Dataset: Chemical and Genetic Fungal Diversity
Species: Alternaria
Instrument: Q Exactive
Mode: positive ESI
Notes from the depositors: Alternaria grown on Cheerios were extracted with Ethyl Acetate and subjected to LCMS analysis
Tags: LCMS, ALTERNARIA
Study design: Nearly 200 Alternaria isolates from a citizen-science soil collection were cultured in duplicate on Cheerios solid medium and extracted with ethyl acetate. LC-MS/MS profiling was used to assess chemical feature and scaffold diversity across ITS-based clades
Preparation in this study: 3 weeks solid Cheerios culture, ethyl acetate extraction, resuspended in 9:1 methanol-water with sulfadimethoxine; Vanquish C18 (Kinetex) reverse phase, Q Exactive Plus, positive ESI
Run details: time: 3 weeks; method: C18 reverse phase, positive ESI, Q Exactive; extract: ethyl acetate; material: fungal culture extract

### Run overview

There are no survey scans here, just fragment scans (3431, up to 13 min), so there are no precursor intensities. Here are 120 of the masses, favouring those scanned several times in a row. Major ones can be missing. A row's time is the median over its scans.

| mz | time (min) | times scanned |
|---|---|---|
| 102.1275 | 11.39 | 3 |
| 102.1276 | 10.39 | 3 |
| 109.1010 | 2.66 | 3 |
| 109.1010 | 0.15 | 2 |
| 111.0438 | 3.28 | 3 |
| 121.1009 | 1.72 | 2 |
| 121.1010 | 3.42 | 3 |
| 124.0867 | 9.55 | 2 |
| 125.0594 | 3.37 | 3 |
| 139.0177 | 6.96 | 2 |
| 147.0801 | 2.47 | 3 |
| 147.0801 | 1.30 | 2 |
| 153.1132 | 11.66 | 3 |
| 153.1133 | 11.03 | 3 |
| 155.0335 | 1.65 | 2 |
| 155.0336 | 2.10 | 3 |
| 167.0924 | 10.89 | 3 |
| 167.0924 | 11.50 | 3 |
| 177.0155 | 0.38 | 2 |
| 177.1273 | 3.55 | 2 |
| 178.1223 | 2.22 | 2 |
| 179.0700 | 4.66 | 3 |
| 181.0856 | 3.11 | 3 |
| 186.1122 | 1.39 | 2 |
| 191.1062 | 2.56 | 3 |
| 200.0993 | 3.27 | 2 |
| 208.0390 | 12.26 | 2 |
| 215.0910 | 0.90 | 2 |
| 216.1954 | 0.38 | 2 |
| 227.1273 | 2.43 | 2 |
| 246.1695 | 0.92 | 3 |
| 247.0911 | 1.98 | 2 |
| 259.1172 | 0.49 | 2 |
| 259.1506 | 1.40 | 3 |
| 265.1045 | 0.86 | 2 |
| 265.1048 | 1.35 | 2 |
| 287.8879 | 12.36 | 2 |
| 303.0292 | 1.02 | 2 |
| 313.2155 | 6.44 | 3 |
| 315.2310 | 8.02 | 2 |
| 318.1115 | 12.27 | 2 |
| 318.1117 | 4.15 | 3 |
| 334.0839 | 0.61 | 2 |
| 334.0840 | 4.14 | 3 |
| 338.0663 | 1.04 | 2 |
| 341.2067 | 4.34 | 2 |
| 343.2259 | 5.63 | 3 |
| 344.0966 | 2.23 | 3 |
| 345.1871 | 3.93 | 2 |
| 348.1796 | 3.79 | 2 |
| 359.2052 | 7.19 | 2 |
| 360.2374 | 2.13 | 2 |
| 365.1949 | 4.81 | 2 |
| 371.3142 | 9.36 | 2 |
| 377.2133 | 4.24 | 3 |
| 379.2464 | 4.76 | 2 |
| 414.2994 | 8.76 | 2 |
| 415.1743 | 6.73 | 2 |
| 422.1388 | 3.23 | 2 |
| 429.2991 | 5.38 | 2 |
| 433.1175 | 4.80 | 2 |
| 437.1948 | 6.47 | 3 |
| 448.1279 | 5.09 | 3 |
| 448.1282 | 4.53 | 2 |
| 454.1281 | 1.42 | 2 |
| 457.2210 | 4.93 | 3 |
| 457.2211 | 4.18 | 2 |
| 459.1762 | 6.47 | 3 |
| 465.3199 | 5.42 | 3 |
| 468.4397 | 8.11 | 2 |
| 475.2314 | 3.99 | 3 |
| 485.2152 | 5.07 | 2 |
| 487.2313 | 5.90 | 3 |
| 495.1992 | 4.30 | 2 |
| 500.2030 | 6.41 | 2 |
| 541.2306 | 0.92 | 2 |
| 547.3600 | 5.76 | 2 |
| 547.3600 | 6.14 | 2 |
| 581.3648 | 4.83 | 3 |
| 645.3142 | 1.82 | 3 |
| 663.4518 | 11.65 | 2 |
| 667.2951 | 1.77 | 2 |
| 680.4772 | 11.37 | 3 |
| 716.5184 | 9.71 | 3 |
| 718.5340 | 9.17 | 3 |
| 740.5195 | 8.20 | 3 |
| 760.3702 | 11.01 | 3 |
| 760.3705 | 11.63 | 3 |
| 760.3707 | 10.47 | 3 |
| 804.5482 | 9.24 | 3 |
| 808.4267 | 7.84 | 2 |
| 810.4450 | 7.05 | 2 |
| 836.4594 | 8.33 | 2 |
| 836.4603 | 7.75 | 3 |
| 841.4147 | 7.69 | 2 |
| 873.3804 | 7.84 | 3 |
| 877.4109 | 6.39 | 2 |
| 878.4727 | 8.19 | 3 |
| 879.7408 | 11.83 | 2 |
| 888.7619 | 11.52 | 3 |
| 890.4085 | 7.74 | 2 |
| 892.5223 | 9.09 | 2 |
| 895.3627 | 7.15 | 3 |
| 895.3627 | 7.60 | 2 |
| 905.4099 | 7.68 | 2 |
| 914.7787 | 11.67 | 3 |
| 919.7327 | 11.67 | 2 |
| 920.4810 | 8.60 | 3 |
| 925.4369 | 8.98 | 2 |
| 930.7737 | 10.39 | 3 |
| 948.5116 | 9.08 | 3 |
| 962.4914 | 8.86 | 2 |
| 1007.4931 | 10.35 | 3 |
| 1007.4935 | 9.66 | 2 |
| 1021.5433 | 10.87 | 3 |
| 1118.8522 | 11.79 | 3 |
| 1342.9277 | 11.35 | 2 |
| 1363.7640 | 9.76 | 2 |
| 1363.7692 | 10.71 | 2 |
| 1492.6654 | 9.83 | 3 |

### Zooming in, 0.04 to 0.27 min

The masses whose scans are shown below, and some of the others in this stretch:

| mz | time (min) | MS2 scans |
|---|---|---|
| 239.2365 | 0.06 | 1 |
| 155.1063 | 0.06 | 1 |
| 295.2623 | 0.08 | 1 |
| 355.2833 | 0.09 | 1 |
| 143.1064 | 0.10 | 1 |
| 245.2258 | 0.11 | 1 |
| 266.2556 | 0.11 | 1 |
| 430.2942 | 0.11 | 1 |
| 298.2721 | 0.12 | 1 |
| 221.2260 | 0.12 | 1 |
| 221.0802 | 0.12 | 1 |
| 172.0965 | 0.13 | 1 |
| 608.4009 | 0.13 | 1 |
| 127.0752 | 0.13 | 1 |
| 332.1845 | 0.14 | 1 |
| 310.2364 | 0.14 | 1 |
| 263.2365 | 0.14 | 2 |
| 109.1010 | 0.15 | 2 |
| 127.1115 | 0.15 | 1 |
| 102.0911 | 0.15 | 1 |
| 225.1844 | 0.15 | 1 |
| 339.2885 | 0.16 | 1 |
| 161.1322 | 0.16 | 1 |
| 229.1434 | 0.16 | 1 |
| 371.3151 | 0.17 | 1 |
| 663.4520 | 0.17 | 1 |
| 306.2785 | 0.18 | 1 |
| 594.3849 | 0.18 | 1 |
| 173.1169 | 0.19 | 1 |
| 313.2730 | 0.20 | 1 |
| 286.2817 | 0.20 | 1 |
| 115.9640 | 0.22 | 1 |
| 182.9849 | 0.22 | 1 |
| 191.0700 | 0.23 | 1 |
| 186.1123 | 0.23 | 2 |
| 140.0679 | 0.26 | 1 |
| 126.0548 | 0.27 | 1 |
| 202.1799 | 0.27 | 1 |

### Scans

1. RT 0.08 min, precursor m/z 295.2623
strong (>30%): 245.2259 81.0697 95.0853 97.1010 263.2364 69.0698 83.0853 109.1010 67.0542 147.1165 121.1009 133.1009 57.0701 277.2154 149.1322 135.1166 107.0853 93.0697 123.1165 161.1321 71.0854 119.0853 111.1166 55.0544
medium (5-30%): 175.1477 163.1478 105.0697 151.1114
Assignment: Likely formula C19H34O2 ([M+H]+, ion C19H35O2+).
Assigned peaks:
  263.2364: C18H31O+ loss of CH4O
  245.2259: C18H29+
  163.1478: C12H19+ loss of C7H16O2
  161.1321: C12H17+
  151.1114: C10H15O+ loss of C9H20O
  149.1322: C11H17+ loss of C8H18O2
  147.1165: C11H15+
  135.1166: C10H15+ loss of C9H20O2
  133.1009: C10H13+
  123.1165: C9H15+ loss of C10H20O2
  119.0853: C9H11+
  111.1166: C8H15+ loss of C11H20O2
  109.1010: C8H13+ loss of C11H22O2
  107.0853: C8H11+ loss of C11H24O2
  105.0697: C8H9+
  97.1010: C7H13+ loss of C12H22O2
  95.0853: C7H11+
  93.0697: C7H9+
  83.0853: C6H11+
  81.0697: C6H9+
  71.0854: C5H11+
  69.0698: C5H9+
  67.0542: C5H7+
  57.0701: C4H9+
  55.0544: C4H7+

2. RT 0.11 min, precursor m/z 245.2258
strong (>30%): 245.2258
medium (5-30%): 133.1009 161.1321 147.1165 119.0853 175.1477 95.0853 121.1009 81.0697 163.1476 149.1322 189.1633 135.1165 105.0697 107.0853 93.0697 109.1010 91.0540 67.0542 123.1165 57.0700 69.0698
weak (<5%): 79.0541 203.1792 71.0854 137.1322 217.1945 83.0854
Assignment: Precursor ion composition C18H29+; no structure assigned.
Assigned peaks:
  245.2258: C18H29+ (precursor)
  217.1945: C16H25+ loss of C2H4
  203.1792: C15H23+ loss of C3H6
  189.1633: C14H21+ loss of C4H8
  175.1477: C13H19+ loss of C5H10
  163.1476: C12H19+ loss of C6H10
  161.1321: C12H17+ loss of C6H12
  149.1322: C11H17+ loss of C7H12
  147.1165: C11H15+ loss of C7H14
  137.1322: C10H17+ loss of C8H12
  135.1165: C10H15+ loss of C8H14
  133.1009: C10H13+ loss of C8H16
  123.1165: C9H15+ loss of C9H14
  119.0853: C9H11+ loss of C9H18
  109.1010: C8H13+ loss of C10H16
  107.0853: C8H11+ loss of C10H18
  105.0697: C8H9+ loss of C10H20
  95.0853: C7H11+ loss of C11H18
  93.0697: C7H9+ loss of C11H20
  91.0540: C7H7+ loss of C11H22
  83.0854: C6H11+ loss of C12H18
  81.0697: C6H9+ loss of C12H20
  79.0541: C6H7+ loss of C12H22
  71.0854: C5H11+ loss of C13H18
  69.0698: C5H9+ loss of C13H20
  67.0542: C5H7+ loss of C13H22
  57.0700: C4H9+ loss of C14H20

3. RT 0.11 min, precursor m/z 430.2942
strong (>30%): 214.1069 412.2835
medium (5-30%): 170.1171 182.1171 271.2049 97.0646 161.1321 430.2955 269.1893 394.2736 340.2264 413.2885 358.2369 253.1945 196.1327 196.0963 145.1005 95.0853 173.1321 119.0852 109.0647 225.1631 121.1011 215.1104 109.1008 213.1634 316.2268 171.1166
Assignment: [M+H]+ of C26H39NO4; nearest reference CCC(C)c1c(O)c(C(=O)C2C3C(C)CC(C)CC3C=CC2C2(C)OC2C)c(O)n1C, or a close isomer.
Assigned peaks:
  430.2955: C26H40NO4+ (precursor)
  412.2835: C26H38NO3+ loss of H2O
  394.2736: C26H36NO2+ loss of 2 H2O
  358.2369: C22H32NO3+ loss of C4H8O
  340.2264: C22H30NO2+ loss of C4H10O2
  316.2268: C20H30NO2+ loss of C6H10O2
  225.1631: C17H21+
  214.1069: C10H16NO4+
  213.1634: C16H21+
  196.1327: C11H18NO2+
  196.0963: C10H14NO3+
  182.1171: C10H16NO2+
  171.1166: C13H15+
  170.1171: C9H16NO2+
  161.1321: C12H17+
  145.1005: C11H13+
  119.0852: C9H11+
  109.1008: C8H13+
  97.0646: C6H9O+
  95.0853: C7H11+

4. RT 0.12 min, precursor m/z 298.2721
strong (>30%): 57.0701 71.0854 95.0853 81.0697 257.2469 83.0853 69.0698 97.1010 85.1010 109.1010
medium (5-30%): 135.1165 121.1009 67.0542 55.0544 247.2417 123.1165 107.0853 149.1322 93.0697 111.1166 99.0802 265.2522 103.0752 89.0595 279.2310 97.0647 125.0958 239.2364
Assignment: The ion is C18H36NO2+.
Assigned peaks:
  257.2469: C16H33O2+ loss of C2H3N
  239.2364: C16H31O+ loss of C2H5NO
  149.1322: C11H17+
  135.1165: C10H15+
  125.0958: C8H13O+ loss of C10H23NO
  123.1165: C9H15+ loss of C9H21NO2
  111.1166: C8H15+ loss of C10H21NO2
  109.1010: C8H13+ loss of C10H23NO2
  107.0853: C8H11+
  103.0752: C5H11O2+ loss of C13H25N
  99.0802: C6H11O+ loss of C12H25NO
  97.1010: C7H13+
  97.0647: C6H9O+
  95.0853: C7H11+
  93.0697: C7H9+
  85.1010: C6H13+
  83.0853: C6H11+
  81.0697: C6H9+
  71.0854: C5H11+
  69.0698: C5H9+
  67.0542: C5H7+
  57.0701: C4H9+
  55.0544: C4H7+

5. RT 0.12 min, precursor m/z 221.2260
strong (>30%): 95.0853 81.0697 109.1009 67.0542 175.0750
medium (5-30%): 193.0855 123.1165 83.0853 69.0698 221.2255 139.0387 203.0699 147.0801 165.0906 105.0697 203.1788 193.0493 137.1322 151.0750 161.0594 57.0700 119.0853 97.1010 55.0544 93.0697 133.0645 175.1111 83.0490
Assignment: The ion is C16H29+.
Assigned peaks:
  221.2255: C16H29+ (precursor)
  137.1322: C10H17+ loss of C6H12
  123.1165: C9H15+ loss of C7H14
  109.1009: C8H13+ loss of C8H16
  97.1010: C7H13+ loss of C9H16
  95.0853: C7H11+ loss of C9H18
  93.0697: C7H9+ loss of C9H20
  83.0853: C6H11+ loss of C10H18
  81.0697: C6H9+ loss of C10H20
  69.0698: C5H9+ loss of C11H20
  67.0542: C5H7+ loss of C11H22
  57.0700: C4H9+ loss of C12H20
  55.0544: C4H7+ loss of C12H22
Chance of each structure for C16H30O [M+H-H2O]+:
  hexadeca-1,3-dien-6-ol, C=CC=CCC(O)CCCCCCCCCC, p=5%
  something else, p=95%

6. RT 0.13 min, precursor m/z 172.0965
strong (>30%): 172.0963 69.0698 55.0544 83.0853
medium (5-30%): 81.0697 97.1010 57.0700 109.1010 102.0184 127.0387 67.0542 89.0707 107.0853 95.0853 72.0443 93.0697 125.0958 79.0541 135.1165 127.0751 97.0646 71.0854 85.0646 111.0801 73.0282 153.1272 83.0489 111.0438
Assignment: The ion is C8H14NO3+.
Assigned peaks:
  172.0963: C8H14NO3+ (precursor)
  127.0751: C7H11O2+ loss of CH3NO
  127.0387: C6H7O3+ loss of C2H7N
  111.0801: C7H11O+ loss of CH3NO2
  111.0438: C6H7O2+ loss of C2H7NO
  102.0184: C3H4NO3+ loss of C5H10
  97.1010: C7H13+ loss of CHNO3
  97.0646: C6H9O+ loss of C2H5NO2
  95.0853: C7H11+ loss of CH3NO3
  93.0697: C7H9+ loss of CH5NO3
  85.0646: C5H9O+ loss of C3H5NO2
  83.0853: C6H11+ loss of C2H3NO3
  83.0489: C5H7O+ loss of C3H7NO2
  81.0697: C6H9+ loss of C2H5NO3
  79.0541: C6H7+ loss of C2H7NO3
  73.0282: C3H5O2+ loss of C5H9NO
  72.0443: C3H6NO+ loss of C5H8O2
  71.0854: C5H11+ loss of C3H3NO3
  69.0698: C5H9+ loss of C3H5NO3
  67.0542: C5H7+ loss of C3H7NO3
  57.0700: C4H9+ loss of C4H5NO3
  55.0544: C4H7+ loss of C4H7NO3

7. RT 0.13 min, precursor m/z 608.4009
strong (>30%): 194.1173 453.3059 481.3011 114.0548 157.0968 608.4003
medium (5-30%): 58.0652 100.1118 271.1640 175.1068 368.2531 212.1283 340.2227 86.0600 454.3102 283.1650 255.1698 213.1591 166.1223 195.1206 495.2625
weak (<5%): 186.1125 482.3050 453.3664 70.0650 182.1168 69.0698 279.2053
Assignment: Likely formula C31H53N5O7 ([M+H]+, ion C31H54N5O7+).
Assigned peaks:
  608.4003: C31H54N5O7+ (precursor)
  481.3011: C24H41N4O6+ loss of C7H13NO
  453.3059: C23H41N4O5+ loss of C8H13NO2
  368.2531: C19H34N3O4+
  340.2227: C17H30N3O4+
  283.1650: C14H23N2O4+
  271.1640: C13H23N2O4+
  255.1698: C13H23N2O3+
  213.1591: C11H21N2O2+
  212.1283: C11H18NO3+
  194.1173: C11H16NO2+
  175.1068: C7H15N2O3+
  166.1223: C10H16NO+
  157.0968: C7H13N2O2+
  114.0548: C5H8NO2+
  100.1118: C6H14N+
  86.0600: C4H8NO+
  58.0652: C3H8N+
Chance of each structure for C31H53N5O7 [M+H]+:
  CCC(C)C1NC(=O)C2CCCN2C(=O)C(C(C)CC)OC(=O)CCNC(=O)C(C)N(C)C(=O)C(C(C)CC)N(C)C1=O, p=7%
  CCC(C)C1N=C(O)C2CCCN2C(=O)C(CC(C)C)OC(=O)CCN=C(O)C(C)N(C)C(=O)C(C(C)CC)N(C)C1=O, p=6%
  something else, p=87%

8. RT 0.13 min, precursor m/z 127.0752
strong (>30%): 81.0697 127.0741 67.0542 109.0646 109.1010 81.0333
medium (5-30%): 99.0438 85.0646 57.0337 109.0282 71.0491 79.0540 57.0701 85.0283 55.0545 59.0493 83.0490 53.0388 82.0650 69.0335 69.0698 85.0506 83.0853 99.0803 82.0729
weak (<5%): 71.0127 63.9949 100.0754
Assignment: The ion is C7H11O2+.
Assigned peaks:
  127.0741: C7H11O2+ (precursor)
  109.0646: C7H9O+ loss of H2O
  99.0803: C6H11O+ loss of CO
  99.0438: C5H7O2+ loss of C2H4
  85.0646: C5H9O+ loss of C2H2O
  85.0283: C4H5O2+ loss of C3H6
  83.0853: C6H11+ loss of CO2
  83.0490: C5H7O+ loss of C2H4O
  81.0697: C6H9+ loss of CH2O2
  81.0333: C5H5O+ loss of C2H6O
  79.0540: C6H7+ loss of CH4O2
  71.0491: C4H7O+ loss of C3H4O
  71.0127: C3H3O2+ loss of C4H8
  69.0698: C5H9+ loss of C2H2O2
  69.0335: C4H5O+ loss of C3H6O
  67.0542: C5H7+ loss of C2H4O2
  59.0493: C3H7O+ loss of C4H4O
  57.0701: C4H9+ loss of C3H2O2
  57.0337: C3H5O+ loss of C4H6O
  55.0545: C4H7+ loss of C3H4O2
  53.0388: C4H5+ loss of C3H6O2

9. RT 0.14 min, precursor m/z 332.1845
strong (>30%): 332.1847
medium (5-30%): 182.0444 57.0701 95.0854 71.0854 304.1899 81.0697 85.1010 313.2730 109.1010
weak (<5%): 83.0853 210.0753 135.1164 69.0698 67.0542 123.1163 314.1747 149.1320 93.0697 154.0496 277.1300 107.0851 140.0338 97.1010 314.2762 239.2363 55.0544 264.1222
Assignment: The ion is C19H26NO4+.
Assigned peaks:
  332.1847: C19H26NO4+ (precursor)
  314.1747: C19H24NO3+ loss of H2O
  304.1899: C18H26NO3+ loss of CO
  277.1300: C15H19NO4+•
  264.1222: C14H18NO4+ loss of C5H8
  210.0753: C10H12NO4+ loss of C9H14
  182.0444: C8H8NO4+ loss of C11H18
  154.0496: C7H8NO3+ loss of C12H18O
  149.1320: C11H17+ loss of C8H9NO4
  140.0338: C6H6NO3+ loss of C13H20O
  135.1164: C10H15+ loss of C9H11NO4
  123.1163: C9H15+
  109.1010: C8H13+
  107.0851: C8H11+
  97.1010: C7H13+
  95.0854: C7H11+
  93.0697: C7H9+
  85.1010: C6H13+
  83.0853: C6H11+
  81.0697: C6H9+
  71.0854: C5H11+
  69.0698: C5H9+
  67.0542: C5H7+
  57.0701: C4H9+
  55.0544: C4H7+

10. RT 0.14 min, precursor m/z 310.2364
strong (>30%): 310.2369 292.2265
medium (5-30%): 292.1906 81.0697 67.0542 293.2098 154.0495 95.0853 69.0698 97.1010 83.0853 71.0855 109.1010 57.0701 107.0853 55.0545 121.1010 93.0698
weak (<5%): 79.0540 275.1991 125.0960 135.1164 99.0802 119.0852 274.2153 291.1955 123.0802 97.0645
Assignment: The ion is C18H32NO3+.
Assigned peaks:
  310.2369: C18H32NO3+ (precursor)
  293.2098: C18H29O3+ loss of NH3
  292.2265: C18H30NO2+ loss of H2O
  275.1991: C18H27O2+ loss of H2O + NH3
  274.2153: C18H28NO+ loss of 2 H2O
  154.0495: C7H8NO3+ loss of C11H24
  135.1164: C10H15+ loss of C8H17NO3
  125.0960: C8H13O+ loss of C10H19NO2
  123.0802: C8H11O+ loss of C10H21NO2
  119.0852: C9H11+ loss of C9H21NO3
  109.1010: C8H13+
  107.0853: C8H11+
  99.0802: C6H11O+
  97.1010: C7H13+
  97.0645: C6H9O+
  95.0853: C7H11+
  93.0698: C7H9+
  83.0853: C6H11+
  81.0697: C6H9+
  79.0540: C6H7+
  71.0855: C5H11+
  69.0698: C5H9+
  67.0542: C5H7+
  57.0701: C4H9+
  55.0545: C4H7+

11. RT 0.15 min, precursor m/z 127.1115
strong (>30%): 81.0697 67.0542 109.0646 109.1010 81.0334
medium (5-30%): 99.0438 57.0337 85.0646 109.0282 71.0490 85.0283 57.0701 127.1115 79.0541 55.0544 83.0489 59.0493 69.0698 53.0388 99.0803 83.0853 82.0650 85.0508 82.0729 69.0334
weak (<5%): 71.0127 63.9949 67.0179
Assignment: Likely formula C8H14O ([M+H]+, ion C8H15O+).
Assigned peaks:
  127.1115: C8H15O+ (precursor)
  109.1010: C8H13+ loss of H2O
  99.0803: C6H11O+ loss of C2H4
  85.0646: C5H9O+ loss of C3H6
  83.0853: C6H11+ loss of C2H4O
  83.0489: C5H7O+ loss of C3H8
  81.0697: C6H9+ loss of C2H6O
  79.0541: C6H7+
  71.0490: C4H7O+ loss of C4H8
  69.0698: C5H9+ loss of C3H6O
  69.0334: C4H5O+ loss of C4H10
  67.0542: C5H7+ loss of C3H8O
  59.0493: C3H7O+ loss of C5H8
  57.0701: C4H9+ loss of C4H6O
  57.0337: C3H5O+ loss of C5H10
  55.0544: C4H7+ loss of C4H8O
  53.0388: C4H5+ loss of C4H10O

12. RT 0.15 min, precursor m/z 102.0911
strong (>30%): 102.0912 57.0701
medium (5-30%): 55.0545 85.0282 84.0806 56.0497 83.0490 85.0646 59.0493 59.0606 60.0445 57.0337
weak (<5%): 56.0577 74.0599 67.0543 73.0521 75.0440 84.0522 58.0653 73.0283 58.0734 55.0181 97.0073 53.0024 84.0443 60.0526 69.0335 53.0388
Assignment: The ion is C5H12NO+.
Assigned peaks:
  102.0912: C5H12NO+ (precursor)
  85.0646: C5H9O+ loss of NH3
  84.0806: C5H10N+ loss of H2O
  74.0599: C3H8NO+ loss of C2H4
  67.0543: C5H7+ loss of H2O + NH3
  60.0445: C2H6NO+ loss of C3H6
  59.0493: C3H7O+ loss of C2H5N
  57.0701: C4H9+ loss of CH3NO
  57.0337: C3H5O+ loss of C2H7N
  56.0497: C3H6N+ loss of C2H6O
  55.0545: C4H7+ loss of CH5NO

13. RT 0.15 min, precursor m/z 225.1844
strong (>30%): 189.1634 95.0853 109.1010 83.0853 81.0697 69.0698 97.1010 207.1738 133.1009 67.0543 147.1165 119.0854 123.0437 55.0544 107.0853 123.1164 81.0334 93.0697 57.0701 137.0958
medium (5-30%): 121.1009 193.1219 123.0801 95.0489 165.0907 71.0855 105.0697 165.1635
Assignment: The ion is C14H25O2+.
Assigned peaks:
  207.1738: C14H23O+ loss of H2O
  189.1634: C14H21+ loss of 2 H2O
  165.1635: C12H21+ loss of C2H4O2
  147.1165: C11H15+
  137.0958: C9H13O+ loss of C5H12O
  123.1164: C9H15+ loss of C5H10O2
  123.0801: C8H11O+ loss of C6H14O
  119.0854: C9H11+
  109.1010: C8H13+ loss of C6H12O2
  107.0853: C8H11+ loss of C6H14O2
  105.0697: C8H9+
  97.1010: C7H13+ loss of C7H12O2
  95.0853: C7H11+ loss of C7H14O2
  95.0489: C6H7O+ loss of C8H18O
  93.0697: C7H9+ loss of C7H16O2
  83.0853: C6H11+ loss of C8H14O2
  81.0697: C6H9+ loss of C8H16O2
  81.0334: C5H5O+ loss of C9H20O
  71.0855: C5H11+ loss of C9H14O2
  69.0698: C5H9+ loss of C9H16O2
  67.0543: C5H7+ loss of C9H18O2
  57.0701: C4H9+ loss of C10H16O2
  55.0544: C4H7+ loss of C10H18O2

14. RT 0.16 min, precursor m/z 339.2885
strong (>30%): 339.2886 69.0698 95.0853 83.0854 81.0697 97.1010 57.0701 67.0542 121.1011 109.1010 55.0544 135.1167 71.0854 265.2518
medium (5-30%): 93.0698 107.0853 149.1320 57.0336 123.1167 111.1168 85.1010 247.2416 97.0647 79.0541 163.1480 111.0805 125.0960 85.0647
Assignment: Likely formula C21H40O4 ([M+H-H2O]+, ion C21H39O3+).
Assigned peaks:
  339.2886: C21H39O3+ (precursor)
  265.2518: C18H33O+ loss of C3H6O2
  247.2416: C18H31+ loss of C3H8O3
  163.1480: C12H19+ loss of C9H20O3
  149.1320: C11H17+ loss of C10H22O3
  135.1167: C10H15+
  125.0960: C8H13O+
  123.1167: C9H15+
  111.1168: C8H15+
  111.0805: C7H11O+
  109.1010: C8H13+
  107.0853: C8H11+
  97.1010: C7H13+
  97.0647: C6H9O+
  95.0853: C7H11+
  93.0698: C7H9+
  85.1010: C6H13+
  85.0647: C5H9O+
  83.0854: C6H11+
  81.0697: C6H9+
  79.0541: C6H7+
  71.0854: C5H11+
  69.0698: C5H9+
  67.0542: C5H7+
  57.0701: C4H9+
  57.0336: C3H5O+
  55.0544: C4H7+

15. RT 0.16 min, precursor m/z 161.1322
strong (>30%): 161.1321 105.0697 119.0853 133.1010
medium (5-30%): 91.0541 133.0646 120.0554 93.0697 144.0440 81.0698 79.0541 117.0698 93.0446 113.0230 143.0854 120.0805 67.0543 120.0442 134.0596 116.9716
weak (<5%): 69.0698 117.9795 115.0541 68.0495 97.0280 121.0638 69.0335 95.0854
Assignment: The ion is C12H17+.
Assigned peaks:
  161.1321: C12H17+ (precursor)
  133.1010: C10H13+ loss of C2H4
  119.0853: C9H11+ loss of C3H6
  117.0698: C9H9+ loss of C3H8
  105.0697: C8H9+ loss of C4H8
  95.0854: C7H11+ loss of C5H6
  93.0697: C7H9+ loss of C5H8
  91.0541: C7H7+ loss of C5H10
  81.0698: C6H9+ loss of C6H8
  79.0541: C6H7+ loss of C6H10
  69.0698: C5H9+ loss of C7H8
  67.0543: C5H7+ loss of C7H10

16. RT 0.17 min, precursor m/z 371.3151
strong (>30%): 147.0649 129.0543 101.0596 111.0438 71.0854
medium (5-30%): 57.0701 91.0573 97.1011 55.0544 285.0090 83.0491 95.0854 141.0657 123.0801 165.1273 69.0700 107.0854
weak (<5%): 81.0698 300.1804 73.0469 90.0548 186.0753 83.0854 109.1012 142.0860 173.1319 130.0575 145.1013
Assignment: Tentative: Di(2-ethylhexyl) adipate (C22H42O4, [M+H]+), CCCCC(CC)COC(=O)CCCCC(=O)OCC(CC)CCCC, or a close isomer.
Assigned peaks:
  147.0649: C6H11O4+
  129.0543: C6H9O3+
  111.0438: C6H7O2+
  101.0596: C5H9O2+
  83.0491: C5H7O+
  71.0854: C5H11+
  57.0701: C4H9+
  55.0544: C4H7+

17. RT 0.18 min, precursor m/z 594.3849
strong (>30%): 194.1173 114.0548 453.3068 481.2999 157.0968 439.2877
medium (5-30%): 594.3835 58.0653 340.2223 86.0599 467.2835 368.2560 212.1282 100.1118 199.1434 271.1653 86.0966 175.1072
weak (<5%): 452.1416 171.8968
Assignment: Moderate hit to Destruxin B, CCC(C)C1NC(=O)C2CCCN2C(=O)C(CC(C)C)OC(=O)CCNC(=O)C(C)N(C)C(=O)C(C(C)C)N(C)C1=O; C30H51N5O7 as [M+H]+. The formula is firmer than the structure.
Assigned peaks:
  594.3835: C30H52N5O7+ (precursor)
  481.2999: C24H41N4O6+ loss of C6H11NO
  453.3068: C23H41N4O5+ loss of C7H11NO2
  340.2223: C17H30N3O4+
  271.1653: C13H23N2O4+
  212.1282: C11H18NO3+
  199.1434: C10H19N2O2+
  194.1173: C11H16NO2+
  175.1072: C7H15N2O3+
  157.0968: C7H13N2O2+
  114.0548: C5H8NO2+
  86.0966: C5H12N+
  86.0599: C4H8NO+
  58.0653: C3H8N+

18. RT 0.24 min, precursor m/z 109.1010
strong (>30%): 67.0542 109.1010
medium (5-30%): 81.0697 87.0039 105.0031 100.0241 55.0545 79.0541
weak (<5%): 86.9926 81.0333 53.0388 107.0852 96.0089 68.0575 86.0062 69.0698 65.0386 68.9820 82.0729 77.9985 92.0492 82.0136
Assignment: Comes out with scan 11, and together they fit one molecule, C8H14O, as [M+H]+ there and [M+H-H2O]+ here. So this ion is probably C8H13+.
Assigned peaks:
  109.1010: C8H13+ (precursor)
  81.0697: C6H9+ loss of C2H4
  79.0541: C6H7+ loss of C2H6
  67.0542: C5H7+ loss of C3H6
  55.0545: C4H7+ loss of C4H6
  53.0388: C4H5+ loss of C4H8

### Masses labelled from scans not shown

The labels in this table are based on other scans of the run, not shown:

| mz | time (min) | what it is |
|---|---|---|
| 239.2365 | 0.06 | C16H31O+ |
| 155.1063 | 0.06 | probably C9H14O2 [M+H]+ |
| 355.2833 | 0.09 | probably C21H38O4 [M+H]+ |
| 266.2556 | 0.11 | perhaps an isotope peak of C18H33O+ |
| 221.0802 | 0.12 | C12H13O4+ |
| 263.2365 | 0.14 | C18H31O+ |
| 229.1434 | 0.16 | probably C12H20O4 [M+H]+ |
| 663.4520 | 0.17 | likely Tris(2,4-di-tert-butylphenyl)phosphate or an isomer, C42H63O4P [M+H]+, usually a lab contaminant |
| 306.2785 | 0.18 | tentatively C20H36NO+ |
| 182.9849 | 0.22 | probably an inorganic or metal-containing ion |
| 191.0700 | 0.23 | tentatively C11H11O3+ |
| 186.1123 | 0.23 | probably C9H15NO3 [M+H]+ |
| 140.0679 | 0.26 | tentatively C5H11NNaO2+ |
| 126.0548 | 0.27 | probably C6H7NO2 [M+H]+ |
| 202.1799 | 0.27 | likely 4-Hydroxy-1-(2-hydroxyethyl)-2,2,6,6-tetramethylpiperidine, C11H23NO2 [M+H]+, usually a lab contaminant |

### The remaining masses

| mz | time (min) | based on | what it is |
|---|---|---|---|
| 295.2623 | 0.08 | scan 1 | probably C19H34O2 [M+H]+ |
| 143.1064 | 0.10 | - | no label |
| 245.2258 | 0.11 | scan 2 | C18H29+ |
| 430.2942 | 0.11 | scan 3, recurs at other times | tentatively CCC(C)c1c(O)c(C(=O)C2C3C(C)CC(C)CC3C=CC2C2(C)OC2C)c(O)n1C or an isomer, C26H39NO4 [M+H]+ (perhaps background, or a peak's tail) |
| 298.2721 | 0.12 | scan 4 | C18H36NO2+ |
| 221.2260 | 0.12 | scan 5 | C16H29+ |
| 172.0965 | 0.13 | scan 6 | C8H14NO3+ |
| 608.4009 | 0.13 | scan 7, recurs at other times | probably C31H53N5O7 [M+H]+ (perhaps background, or a peak's tail) |
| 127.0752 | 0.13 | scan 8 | C7H11O2+ |
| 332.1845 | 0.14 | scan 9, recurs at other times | C19H26NO4+ (perhaps background, or a peak's tail) |
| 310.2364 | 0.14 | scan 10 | C18H32NO3+ |
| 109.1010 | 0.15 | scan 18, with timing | probably [M+H-H2O]+ of the molecule that gives 127.1115 (C8H14O) |
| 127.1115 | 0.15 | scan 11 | probably C8H14O [M+H]+ |
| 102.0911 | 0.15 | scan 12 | C5H12NO+ |
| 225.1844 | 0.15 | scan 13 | C14H25O2+ |
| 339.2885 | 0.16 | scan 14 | probably C21H40O4 [M+H-H2O]+ |
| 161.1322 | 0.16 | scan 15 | C12H17+ |
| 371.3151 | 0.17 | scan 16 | tentatively Di(2-ethylhexyl) adipate or an isomer, C22H42O4 [M+H]+, usually a lab contaminant |
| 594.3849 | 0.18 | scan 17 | tentatively Destruxin B or an isomer, C30H51N5O7 [M+H]+ |
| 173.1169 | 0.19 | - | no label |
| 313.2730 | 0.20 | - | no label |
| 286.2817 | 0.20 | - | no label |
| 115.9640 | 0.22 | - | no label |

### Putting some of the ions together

- At 0.15 min, 2 masses probably come from one molecule, C8H14O: 127.1115 [M+H]+ and 109.1010 [M+H-H2O]+.